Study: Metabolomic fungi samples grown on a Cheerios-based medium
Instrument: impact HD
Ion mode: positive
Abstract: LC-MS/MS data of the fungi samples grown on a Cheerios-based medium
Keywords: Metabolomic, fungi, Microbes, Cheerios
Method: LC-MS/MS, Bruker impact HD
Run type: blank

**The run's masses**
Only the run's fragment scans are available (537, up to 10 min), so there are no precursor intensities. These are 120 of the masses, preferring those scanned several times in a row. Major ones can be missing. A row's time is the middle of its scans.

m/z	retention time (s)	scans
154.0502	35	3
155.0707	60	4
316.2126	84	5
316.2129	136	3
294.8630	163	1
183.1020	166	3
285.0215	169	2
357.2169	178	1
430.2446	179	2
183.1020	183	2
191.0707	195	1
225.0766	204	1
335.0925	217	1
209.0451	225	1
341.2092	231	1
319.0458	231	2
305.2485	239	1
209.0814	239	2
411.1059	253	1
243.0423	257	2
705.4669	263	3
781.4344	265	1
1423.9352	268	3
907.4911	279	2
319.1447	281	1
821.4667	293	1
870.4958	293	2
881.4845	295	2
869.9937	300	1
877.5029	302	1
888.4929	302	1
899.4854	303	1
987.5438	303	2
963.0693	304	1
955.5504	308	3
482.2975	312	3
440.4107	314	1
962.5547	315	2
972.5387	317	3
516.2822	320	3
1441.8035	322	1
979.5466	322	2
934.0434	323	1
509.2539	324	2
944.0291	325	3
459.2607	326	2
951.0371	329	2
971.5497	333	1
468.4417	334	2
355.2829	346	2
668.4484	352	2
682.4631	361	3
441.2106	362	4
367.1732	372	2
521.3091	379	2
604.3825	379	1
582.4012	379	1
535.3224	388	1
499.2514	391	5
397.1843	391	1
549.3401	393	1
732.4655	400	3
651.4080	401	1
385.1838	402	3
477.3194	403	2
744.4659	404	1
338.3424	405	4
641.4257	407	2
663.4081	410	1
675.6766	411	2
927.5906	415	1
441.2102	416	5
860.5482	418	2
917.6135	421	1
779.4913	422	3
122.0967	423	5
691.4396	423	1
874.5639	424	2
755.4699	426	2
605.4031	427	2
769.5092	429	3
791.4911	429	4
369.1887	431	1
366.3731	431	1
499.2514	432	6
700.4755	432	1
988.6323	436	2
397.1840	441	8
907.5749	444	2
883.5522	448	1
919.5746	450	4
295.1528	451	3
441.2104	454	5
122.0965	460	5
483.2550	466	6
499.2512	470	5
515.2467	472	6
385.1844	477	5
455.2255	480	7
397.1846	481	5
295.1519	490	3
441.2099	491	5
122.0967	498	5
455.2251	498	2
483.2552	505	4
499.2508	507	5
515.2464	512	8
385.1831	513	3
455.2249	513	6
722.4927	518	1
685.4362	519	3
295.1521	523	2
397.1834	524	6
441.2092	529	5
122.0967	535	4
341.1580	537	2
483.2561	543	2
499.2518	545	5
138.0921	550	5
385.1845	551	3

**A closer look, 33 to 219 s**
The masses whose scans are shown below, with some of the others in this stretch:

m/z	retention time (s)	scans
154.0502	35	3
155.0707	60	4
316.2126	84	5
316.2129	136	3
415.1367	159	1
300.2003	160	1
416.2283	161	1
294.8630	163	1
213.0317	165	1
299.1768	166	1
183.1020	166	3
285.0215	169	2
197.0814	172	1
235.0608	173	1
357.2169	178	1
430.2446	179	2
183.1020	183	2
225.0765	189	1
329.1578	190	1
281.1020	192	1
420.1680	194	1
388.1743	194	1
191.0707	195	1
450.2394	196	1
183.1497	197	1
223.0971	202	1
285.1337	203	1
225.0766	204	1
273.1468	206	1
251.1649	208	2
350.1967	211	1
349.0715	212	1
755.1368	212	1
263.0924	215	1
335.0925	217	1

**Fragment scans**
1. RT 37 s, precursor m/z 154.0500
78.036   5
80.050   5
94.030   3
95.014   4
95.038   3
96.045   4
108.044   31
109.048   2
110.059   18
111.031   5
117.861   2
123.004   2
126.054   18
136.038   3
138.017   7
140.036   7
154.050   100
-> Likely formula C7H7NO3 ([M+H]+, ion C7H8NO3+). (p = 0.99).
Assigned peaks: 80.050: C5H6N+ (loss of C2H2O3) | 94.030: C5H4NO+ (loss of C2H4O2) | 95.014: C5H3O2+ (loss of C2H5NO) | 96.045: C5H6NO+ (loss of C2H2O2) | 108.044: C6H6NO+ (loss of CH2O2) | 110.059: C6H8NO+ (loss of CO2) | 126.054: C6H8NO2+ (loss of CO) | 154.050: C7H8NO3+ precursor
Ranked candidates for C7H7NO3 [M+H]+: 1-Methyl-6-oxo-1,6-dihydropyridine-3-carboxylic acid, Cn1cc(C(=O)O)ccc1=O 0.19 | none of these 0.81

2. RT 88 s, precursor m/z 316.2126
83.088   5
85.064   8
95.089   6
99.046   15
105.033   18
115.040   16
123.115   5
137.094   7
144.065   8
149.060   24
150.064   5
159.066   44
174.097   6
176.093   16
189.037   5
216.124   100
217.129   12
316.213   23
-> Tentatively COC(=O)CCC(=O)OCCN1C(C)(C)CC(O)CC1(C)C (C16H29NO5, [M+H]+). (p = 0.51).
Assigned peaks: 85.064: C5H9O+ | 99.046: C5H7O2+ | 105.033: C7H5O+ | 115.040: C5H7O3+ | 144.065: C6H10NO3+ | 149.060: C9H9O2+ | 159.066: C7H11O4+ | 176.093: C7H14NO4+ | 216.124: C10H18NO4+ | 316.213: C16H30NO5+ precursor
Ranked candidates for C16H29NO5 [M+H]+: COC(=O)CCC(=O)OCCN1C(C)(C)CC(O)CC1(C)C 0.51 | C=C(CC(=O)OC)OOCCN1C(C)(C)CC(O)CC1(C)C 0.06 | COC(=O)CCC(=O)OCCN1C(C)(C)CCC(O)C1(C)C 0.03 | none of these 0.40

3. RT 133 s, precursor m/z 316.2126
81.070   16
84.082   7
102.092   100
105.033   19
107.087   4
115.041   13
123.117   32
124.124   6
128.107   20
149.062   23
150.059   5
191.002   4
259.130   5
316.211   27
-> Likely formula C16H29NO5 ([M+H]+, ion C16H30NO5+). (p = 0.89).
Assigned peaks: 81.070: C6H9+ | 84.082: C5H10N+ | 102.092: C5H12NO+ | 105.033: C7H5O+ | 107.087: C8H11+ | 123.117: C9H15+ | 128.107: C7H14NO+ | 316.211: C16H30NO5+ precursor
Ranked candidates for C16H29NO5 [M+H]+: COC(=O)CCC(=O)OCCN1C(C)(C)CC(O)CC1(C)C 0.21 | COC(=O)CCC(=O)OC1CC(C)(C)N(CCO)C(C)(C)C1 (in silico) 0.06 | none of these 0.73

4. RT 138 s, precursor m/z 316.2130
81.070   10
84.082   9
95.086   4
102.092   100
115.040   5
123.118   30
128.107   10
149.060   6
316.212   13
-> Likely formula C16H29NO5 ([M+H]+, ion C16H30NO5+). (p = 0.90).
Assigned peaks: 81.070: C6H9+ | 84.082: C5H10N+ | 95.086: C7H11+ | 102.092: C5H12NO+ | 115.040: C5H7O3+ | 123.118: C9H15+ | 128.107: C7H14NO+ | 149.060: C9H9O2+ | 316.212: C16H30NO5+ precursor
Ranked candidates for C16H29NO5 [M+H]+: COC(=O)CCC(=O)OCCN1C(C)(C)CC(O)CC1(C)C 0.11 | CC1(C)CC(OC(=O)CCCC(=O)O)CC(C)(C)N1CCO (in silico) 0.03 | COC(=O)CCC(=O)OC1CC(C)(C)N(CCO)C(C)(C)C1 (in silico) 0.03 | none of these 0.83

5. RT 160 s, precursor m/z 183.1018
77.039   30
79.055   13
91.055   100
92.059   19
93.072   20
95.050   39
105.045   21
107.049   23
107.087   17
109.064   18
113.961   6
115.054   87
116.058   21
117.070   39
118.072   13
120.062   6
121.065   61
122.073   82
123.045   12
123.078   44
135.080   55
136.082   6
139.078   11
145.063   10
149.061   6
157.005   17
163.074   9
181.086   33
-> Likely formula C10H14O3 ([M+H]+, ion C10H15O3+). (p = 0.85).
Assigned peaks: 77.039: C6H5+ | 79.055: C6H7+ | 91.055: C7H7+ (loss of C3H8O3) | 95.050: C6H7O+ (loss of C4H8O2) | 107.049: C7H7O+ (loss of C3H8O2) | 109.064: C7H9O+ (loss of C3H6O2) | 115.054: C9H7+ | 117.070: C9H9+ | 121.065: C8H9O+ (loss of C2H6O2) | 135.080: C9H11O+ (loss of CH4O2) | 149.061: C9H9O2+
Ranked candidates for C10H14O3 [M+H]+: Mephenesin, Cc1ccccc1OCC(O)CO 0.15 | none of these 0.85

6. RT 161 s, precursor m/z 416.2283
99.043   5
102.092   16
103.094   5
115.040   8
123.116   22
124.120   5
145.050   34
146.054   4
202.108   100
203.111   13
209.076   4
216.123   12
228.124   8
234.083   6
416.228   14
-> Likely formula C20H33NO8 ([M+H]+, ion C20H34NO8+). (p = 0.92).
Assigned peaks: 102.092: C5H12NO+ | 115.040: C5H7O3+ | 145.050: C6H9O4+ | 202.108: C9H16NO4+ | 216.123: C10H18NO4+ | 228.124: C11H18NO4+ | 416.228: C20H34NO8+ precursor
Ranked candidates for C20H33NO8 [M+H]+: COC(=O)CCC(=O)OC1CC(C)(C)N(CCOC(=O)CCC(=O)O)C(C)(C)C1 (in silico) 0.21 | none of these 0.79

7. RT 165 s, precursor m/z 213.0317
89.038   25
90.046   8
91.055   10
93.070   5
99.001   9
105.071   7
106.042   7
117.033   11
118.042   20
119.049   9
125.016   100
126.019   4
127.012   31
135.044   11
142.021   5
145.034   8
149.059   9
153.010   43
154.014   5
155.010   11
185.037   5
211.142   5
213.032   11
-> Likely formula C10H9ClO3 ([M+H]+, ion C10H10ClO3+). (p = 0.80).
Assigned peaks: 89.038: C7H5+ | 91.055: C7H7+ | 93.070: C7H9+ | 99.001: C5H4Cl+ | 105.071: C8H9+ | 117.033: C8H5O+ (loss of C2H5ClO2) | 125.016: C7H6Cl+ (loss of C3H4O3) | 135.044: C8H7O2+ (loss of C2H3ClO) | 149.059: C9H9O2+ (loss of CHClO) | 153.010: C8H6ClO+ (loss of C2H4O2) | 185.037: C9H10ClO2+ (loss of CO) | 213.032: C10H10ClO3+ precursor

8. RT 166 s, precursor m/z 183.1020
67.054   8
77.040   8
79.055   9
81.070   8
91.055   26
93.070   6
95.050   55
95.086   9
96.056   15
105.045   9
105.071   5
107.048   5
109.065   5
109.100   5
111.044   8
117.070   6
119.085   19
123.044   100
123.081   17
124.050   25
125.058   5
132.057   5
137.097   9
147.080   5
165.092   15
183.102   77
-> Likely formula C10H14O3 ([M+H]+, ion C10H15O3+). (p = 0.94).
Assigned peaks: 67.054: C5H7+ | 77.040: C6H5+ | 79.055: C6H7+ | 81.070: C6H9+ | 91.055: C7H7+ (loss of C3H8O3) | 93.070: C7H9+ (loss of C3H6O3) | 95.050: C6H7O+ (loss of C4H8O2) | 95.086: C7H11+ (loss of C3H4O3) | 105.071: C8H9+ (loss of C2H6O3) | 107.048: C7H7O+ (loss of C3H8O2) | 109.065: C7H9O+ (loss of C3H6O2) | 111.044: C6H7O2+ (loss of C4H8O) | 117.070: C9H9+ | 119.085: C9H11+ (loss of CH2O2 + H2O) | 123.081: C8H11O+ (loss of C2H4O2) | 137.097: C9H13O+ (loss of CH2O2) | 147.080: C10H11O+ (loss of 2 H2O) | 165.092: C10H13O2+ (loss of H2O) | 183.102: C10H15O3+ precursor
Ranked candidates for C10H14O3 [M+H]+: Xylariolide F, Cc1oc(=O)ccc1CCC(C)O 0.28 | Xylariolide E, CCC(O)Cc1ccc(=O)oc1C 0.13 | none of these 0.59

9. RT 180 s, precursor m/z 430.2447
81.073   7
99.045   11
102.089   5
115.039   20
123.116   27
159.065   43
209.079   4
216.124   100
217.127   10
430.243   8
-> [M+H]+ of C21H35NO8, probably COC(=O)CCC(=O)OCCN1C(C)(C)CC(OC(=O)CCC(=O)OC)CC1(C)C. (p = 0.77).
Assigned peaks: 99.045: C5H7O2+ | 115.039: C5H7O3+ from *C(=O)CCC(=O)OC | 123.116: C9H15+ | 159.065: C7H11O4+ from *CCOC(=O)CCC(=O)OC | 216.124: C10H18NO4+ | 430.243: C21H36NO8+ precursor
Ranked candidates for C21H35NO8 [M+H]+: COC(=O)CCC(=O)OCCN1C(C)(C)CC(OC(=O)CCC(=O)OC)CC1(C)C 0.77 | none of these 0.23

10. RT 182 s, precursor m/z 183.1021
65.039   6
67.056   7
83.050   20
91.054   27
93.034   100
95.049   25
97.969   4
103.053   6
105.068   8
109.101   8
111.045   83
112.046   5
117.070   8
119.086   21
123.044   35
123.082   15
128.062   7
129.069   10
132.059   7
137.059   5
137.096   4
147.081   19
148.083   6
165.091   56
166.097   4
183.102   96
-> Likely formula C10H14O3 ([M+H]+, ion C10H15O3+). (p = 0.92).
Assigned peaks: 65.039: C5H5+ | 67.056: C5H7+ | 83.050: C5H7O+ | 91.054: C7H7+ (loss of C3H8O3) | 93.034: C6H5O+ (loss of C4H10O2) | 95.049: C6H7O+ (loss of C4H8O2) | 109.101: C8H13+ (loss of C2H2O3) | 111.045: C6H7O2+ (loss of C4H8O) | 117.070: C9H9+ | 119.086: C9H11+ (loss of CH2O2 + H2O) | 123.082: C8H11O+ (loss of C2H4O2) | 129.069: C10H9+ (loss of 3 H2O) | 137.096: C9H13O+ (loss of CH2O2) | 147.081: C10H11O+ (loss of 2 H2O) | 165.091: C10H13O2+ (loss of H2O) | 183.102: C10H15O3+ precursor

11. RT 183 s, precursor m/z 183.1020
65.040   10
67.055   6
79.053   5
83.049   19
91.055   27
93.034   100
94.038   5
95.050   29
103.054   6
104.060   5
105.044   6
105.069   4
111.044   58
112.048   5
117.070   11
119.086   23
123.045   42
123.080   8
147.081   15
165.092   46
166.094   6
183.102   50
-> Ion formula C10H15O3+; adduct and structure open. (p = 1.00).
Assigned peaks: 65.040: C5H5+ | 67.055: C5H7+ | 79.053: C6H7+ | 83.049: C5H7O+ | 91.055: C7H7+ (loss of C3H8O3) | 93.034: C6H5O+ (loss of C4H10O2) | 95.050: C6H7O+ (loss of C4H8O2) | 103.054: C8H7+ | 105.069: C8H9+ (loss of C2H6O3) | 111.044: C6H7O2+ (loss of C4H8O) | 117.070: C9H9+ | 119.086: C9H11+ (loss of CH2O2 + H2O) | 123.080: C8H11O+ (loss of C2H4O2) | 147.081: C10H11O+ (loss of 2 H2O) | 165.092: C10H13O2+ (loss of H2O) | 183.102: C10H15O3+ precursor

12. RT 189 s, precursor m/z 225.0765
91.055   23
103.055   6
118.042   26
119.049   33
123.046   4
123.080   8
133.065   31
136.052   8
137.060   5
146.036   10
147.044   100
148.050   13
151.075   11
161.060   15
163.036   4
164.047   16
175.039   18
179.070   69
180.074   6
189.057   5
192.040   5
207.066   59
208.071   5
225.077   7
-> Likely formula C11H12O5 ([M+H]+, ion C11H13O5+). This scan alone may not settle the call. (p = 0.72).
Assigned peaks: 91.055: C7H7+ | 103.055: C8H7+ | 119.049: C8H7O+ | 123.080: C8H11O+ | 133.065: C9H9O+ (loss of C2H4O4) | 147.044: C9H7O2+ (loss of C2H6O3) | 151.075: C9H11O2+ (loss of C2H2O3) | 161.060: C10H9O2+ (loss of CH2O2 + H2O) | 175.039: C10H7O3+ | 179.070: C10H11O3+ (loss of CH2O2) | 189.057: C11H9O3+ (loss of 2 H2O) | 207.066: C11H11O4+ (loss of H2O) | 225.077: C11H13O5+ precursor

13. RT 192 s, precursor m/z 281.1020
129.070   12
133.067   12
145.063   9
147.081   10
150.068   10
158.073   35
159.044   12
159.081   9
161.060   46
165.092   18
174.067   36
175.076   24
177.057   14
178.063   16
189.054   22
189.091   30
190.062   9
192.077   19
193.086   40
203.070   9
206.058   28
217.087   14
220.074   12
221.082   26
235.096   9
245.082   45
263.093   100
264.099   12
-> Likely formula C14H16O6 ([M+H]+, ion C14H17O6+). (p = 0.95).
Assigned peaks: 129.070: C10H9+ | 147.081: C10H11O+ | 159.044: C10H7O2+ | 159.081: C11H11O+ | 161.060: C10H9O2+ | 165.092: C10H13O2+ | 175.076: C11H11O2+ | 189.054: C11H9O3+ (loss of C3H8O3) | 189.091: C12H13O2+ (loss of C2H4O4) | 193.086: C11H13O3+ (loss of C3H4O3) | 203.070: C12H11O3+ (loss of C2H6O3) | 217.087: C13H13O3+ (loss of CH2O2 + H2O) | 221.082: C12H13O4+ (loss of C2H4O2) | 235.096: C13H15O4+ (loss of CH2O2) | 245.082: C14H13O4+ (loss of 2 H2O) | 263.093: C14H15O5+ (loss of H2O)

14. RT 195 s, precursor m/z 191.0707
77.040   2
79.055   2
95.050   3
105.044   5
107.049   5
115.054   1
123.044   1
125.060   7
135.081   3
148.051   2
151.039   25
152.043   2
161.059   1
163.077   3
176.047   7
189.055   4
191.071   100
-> Ion formula C11H11O3+; adduct and structure open. (p = 1.00).
Assigned peaks: 77.040: C6H5+ | 79.055: C6H7+ | 95.050: C6H7O+ (loss of C5H4O2) | 107.049: C7H7O+ (loss of C4H4O2) | 115.054: C9H7+ (loss of C2H4O3) | 125.060: C7H9O2+ (loss of C4H2O) | 135.081: C9H11O+ (loss of C2O2) | 151.039: C8H7O3+ (loss of C3H4) | 161.059: C10H9O2+ (loss of CH2O) | 163.077: C10H11O2+ (loss of CO) | 191.071: C11H11O3+ precursor

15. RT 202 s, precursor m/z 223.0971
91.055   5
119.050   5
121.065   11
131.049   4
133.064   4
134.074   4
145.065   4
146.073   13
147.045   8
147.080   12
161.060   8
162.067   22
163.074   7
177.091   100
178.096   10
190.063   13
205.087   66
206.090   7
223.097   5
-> Likely formula C12H14O4 ([M+H]+, ion C12H15O4+). (p = 0.99).
Assigned peaks: 91.055: C7H7+ | 119.050: C8H7O+ | 121.065: C8H9O+ | 131.049: C9H7O+ (loss of C3H8O3) | 145.065: C10H9O+ (loss of C2H6O3) | 147.045: C9H7O2+ (loss of C3H8O2) | 147.080: C10H11O+ (loss of C2H4O3) | 161.060: C10H9O2+ (loss of C2H6O2) | 177.091: C11H13O2+ (loss of CH2O2) | 205.087: C12H13O3+ (loss of H2O) | 223.097: C12H15O4+ precursor
Ranked candidates for C12H14O4 [M+H]+: dimecrotic acid, COc1ccc(C(C)=CC(=O)O)c(OC)c1 0.34 | 3-ethyl-5,7-dimethoxy-3H-2-benzofuran-1-one, CCC1OC(=O)c2c(OC)cc(OC)cc21 0.09 | COc1cc2c(c(OC)c1)C(=O)OC(C)C2 0.05 | 5,7-dimethoxy-3,3-dimethyl-2-benzofuran-1-one, COc1cc(OC)c2c(c1)C(C)(C)OC2=O 0.03 | none of these 0.49

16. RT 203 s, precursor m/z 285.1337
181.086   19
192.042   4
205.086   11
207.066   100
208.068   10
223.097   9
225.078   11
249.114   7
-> Likely formula C14H20O6 ([M+H]+, ion C14H21O6+). (p = 0.99).
Assigned peaks: 181.086: C10H13O3+ | 205.086: C12H13O3+ | 207.066: C11H11O4+ | 223.097: C12H15O4+ (loss of C2H6O2) | 225.078: C11H13O5+ (loss of C3H8O) | 249.114: C14H17O4+ (loss of 2 H2O)
Ranked candidates for C14H20O6 [M+H]+: COc1cc(OC)c(C(=O)CC(C)O)c(O)c1CCO (in silico) 0.13 | none of these 0.87

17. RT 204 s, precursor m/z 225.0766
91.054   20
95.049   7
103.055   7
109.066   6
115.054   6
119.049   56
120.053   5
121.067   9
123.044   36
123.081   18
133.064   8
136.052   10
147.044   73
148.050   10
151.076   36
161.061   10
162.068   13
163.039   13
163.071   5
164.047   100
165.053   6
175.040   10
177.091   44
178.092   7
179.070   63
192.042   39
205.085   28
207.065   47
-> C11H12O5, [M+H]+: 6,8-dihydroxy-7-methoxy-3-methyl-3,4-dihydroisochromen-1-one or an isomer (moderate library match). c1c(O)c(OC)c(O)c2c1CC(C)OC2=O The isomer 4,8-dihydroxy-6-methoxy-3-methyl-3,4-dihydroisochromen-1-one (COc1cc(O)c2c(c1)C(O)C(C)OC2=O) fits about as well.
Assigned peaks: 91.054: C7H7+ | 95.049: C6H7O+ | 103.055: C8H7+ | 109.066: C7H9O+ | 119.049: C8H7O+ | 147.044: C9H7O2+ (loss of C2H6O3) | 161.061: C10H9O2+ (loss of CH2O2 + H2O) | 163.039: C9H7O3+ (loss of C2H6O2) | 175.040: C10H7O3+ | 179.070: C10H11O3+ (loss of CH2O2) | 207.065: C11H11O4+ (loss of H2O)

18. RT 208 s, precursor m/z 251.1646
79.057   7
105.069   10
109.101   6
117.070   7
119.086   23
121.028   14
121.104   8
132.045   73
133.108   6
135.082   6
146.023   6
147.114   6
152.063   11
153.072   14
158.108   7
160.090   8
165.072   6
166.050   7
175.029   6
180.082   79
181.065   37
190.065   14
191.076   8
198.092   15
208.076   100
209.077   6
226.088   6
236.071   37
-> Ion formula probably C15H23O3+. Much of the strong signal is not assigned to this ion.

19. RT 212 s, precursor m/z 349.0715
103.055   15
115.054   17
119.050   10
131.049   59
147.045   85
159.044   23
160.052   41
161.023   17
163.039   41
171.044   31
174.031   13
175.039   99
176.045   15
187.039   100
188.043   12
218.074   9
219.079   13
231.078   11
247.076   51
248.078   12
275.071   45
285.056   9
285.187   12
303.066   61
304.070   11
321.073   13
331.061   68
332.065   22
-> Ion formula C20H13O6+; adduct and structure open. (p = 1.00).
Assigned peaks: 103.055: C8H7+ | 115.054: C9H7+ | 119.050: C8H7O+ | 131.049: C9H7O+ | 147.045: C9H7O2+ | 159.044: C10H7O2+ | 161.023: C9H5O3+ | 163.039: C9H7O3+ | 171.044: C11H7O2+ | 175.039: C10H7O3+ | 187.039: C11H7O3+ | 247.076: C17H11O2+ | 275.071: C18H11O3+ (loss of C2H2O3) | 303.066: C19H11O4+ (loss of CH2O2) | 331.061: C20H11O5+ (loss of H2O)

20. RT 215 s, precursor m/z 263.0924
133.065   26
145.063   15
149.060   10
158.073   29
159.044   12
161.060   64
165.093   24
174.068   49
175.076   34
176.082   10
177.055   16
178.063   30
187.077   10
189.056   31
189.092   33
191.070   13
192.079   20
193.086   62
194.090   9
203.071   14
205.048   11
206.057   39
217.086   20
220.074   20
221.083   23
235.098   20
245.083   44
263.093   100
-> Ion formula C14H15O5+; adduct and structure open. (p = 0.99).
Assigned peaks: 133.065: C9H9O+ | 149.060: C9H9O2+ | 159.044: C10H7O2+ | 161.060: C10H9O2+ | 165.093: C10H13O2+ (loss of C4H2O3) | 175.076: C11H11O2+ (loss of C3H4O3) | 177.055: C10H9O3+ (loss of C4H6O2) | 187.077: C12H11O2+ (loss of C2H4O3) | 189.056: C11H9O3+ (loss of C3H6O2) | 189.092: C12H13O2+ (loss of C2H2O3) | 191.070: C11H11O3+ (loss of C3H4O2) | 193.086: C11H13O3+ (loss of C3H2O2) | 203.071: C12H11O3+ (loss of C2H4O2) | 217.086: C13H13O3+ (loss of CH2O2) | 221.083: C12H13O4+ (loss of C2H2O) | 235.098: C13H15O4+ (loss of CO) | 245.083: C14H13O4+ (loss of H2O) | 263.093: C14H15O5+ precursor
Ranked candidates for C14H14O5 [M+H]+: 6,8-dimethoxy-3-(2-oxopropyl)isochromen-1-one, COc1cc(OC)c2c(=O)oc(CC(C)=O)cc2c1 0.09 | COc1cc(OC)c2oc(=O)c(CC(C)=O)cc2c1 0.04 | none of these 0.87

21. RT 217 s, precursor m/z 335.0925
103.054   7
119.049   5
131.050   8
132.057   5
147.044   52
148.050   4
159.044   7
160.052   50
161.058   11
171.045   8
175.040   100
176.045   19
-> Likely formula C20H14O5 ([M+H]+, ion C20H15O5+). (p = 0.98).
Assigned peaks: 103.054: C8H7+ | 119.049: C8H7O+ | 131.050: C9H7O+ | 147.044: C9H7O2+ | 159.044: C10H7O2+ | 171.045: C11H7O2+ | 175.040: C10H7O3+
Ranked candidates for C20H14O5 [M+H]+: 4-(4,8-dihydroxynaphthalen-1-yl)oxynaphthalene-1,5-diol, Oc1ccc(Oc2ccc(O)c3cccc(O)c23)c2c(O)cccc12 0.44 | 2-(1,5-dihydroxynaphthalen-2-yl)oxynaphthalene-1,5-diol, Oc1cccc2c(O)c(Oc3ccc4c(O)cccc4c3O)ccc12 0.04 | 2-(1,4-dihydroxynaphthalen-2-yl)oxynaphthalene-1,4-diol, Oc1cc(Oc2cc(O)c3ccccc3c2O)c(O)c2ccccc12 0.04 | Oc1ccc(O)c2c1C=CC(O)C21Oc2cccc3cccc(c23)O1 0.04 | none of these 0.44

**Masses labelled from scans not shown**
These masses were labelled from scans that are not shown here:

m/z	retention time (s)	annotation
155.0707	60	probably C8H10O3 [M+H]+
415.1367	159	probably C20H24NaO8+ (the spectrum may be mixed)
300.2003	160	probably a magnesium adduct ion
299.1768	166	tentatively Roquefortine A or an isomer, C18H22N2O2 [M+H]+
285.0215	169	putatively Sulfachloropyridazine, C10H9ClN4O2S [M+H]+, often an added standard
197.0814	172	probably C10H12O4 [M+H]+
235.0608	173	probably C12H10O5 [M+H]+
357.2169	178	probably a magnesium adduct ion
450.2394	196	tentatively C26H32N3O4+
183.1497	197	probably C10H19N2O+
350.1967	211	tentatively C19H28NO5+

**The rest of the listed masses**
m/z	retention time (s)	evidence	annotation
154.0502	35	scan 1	probably C7H7NO3 [M+H]+
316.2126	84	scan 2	tentatively COC(=O)CCC(=O)OCCN1C(C)(C)CC(O)CC1(C)C, C16H29NO5 [M+H]+, usually a lab contaminant
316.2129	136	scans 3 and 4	probably C16H29NO5 [M+H]+
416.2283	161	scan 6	probably C20H33NO8 [M+H]+
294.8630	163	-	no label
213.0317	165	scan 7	probably C10H9ClO3 [M+H]+
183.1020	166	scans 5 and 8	probably C10H14O3 [M+H]+
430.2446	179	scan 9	likely COC(=O)CCC(=O)OCCN1C(C)(C)CC(OC(=O)CCC(=O)OC)CC1(C)C, C21H35NO8 [M+H]+, usually a lab contaminant
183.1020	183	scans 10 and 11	probably C10H14O3 [M+H]+
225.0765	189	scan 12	probably C11H12O5 [M+H]+
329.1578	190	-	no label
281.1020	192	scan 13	probably C14H16O6 [M+H]+
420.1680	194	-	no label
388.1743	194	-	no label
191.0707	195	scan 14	C11H11O3+
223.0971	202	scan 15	probably C12H14O4 [M+H]+
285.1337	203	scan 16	probably C14H20O6 [M+H]+
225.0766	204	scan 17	tentatively 6,8-dihydroxy-7-methoxy-3-methyl-3,4-dihydroisochromen-1-one or an isomer, C11H12O5 [M+H]+
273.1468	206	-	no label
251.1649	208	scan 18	tentatively C15H23O3+ (the spectrum may be mixed)
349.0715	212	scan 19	C20H13O6+
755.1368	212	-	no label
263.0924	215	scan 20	C14H15O5+
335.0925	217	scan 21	probably C20H14O5 [M+H]+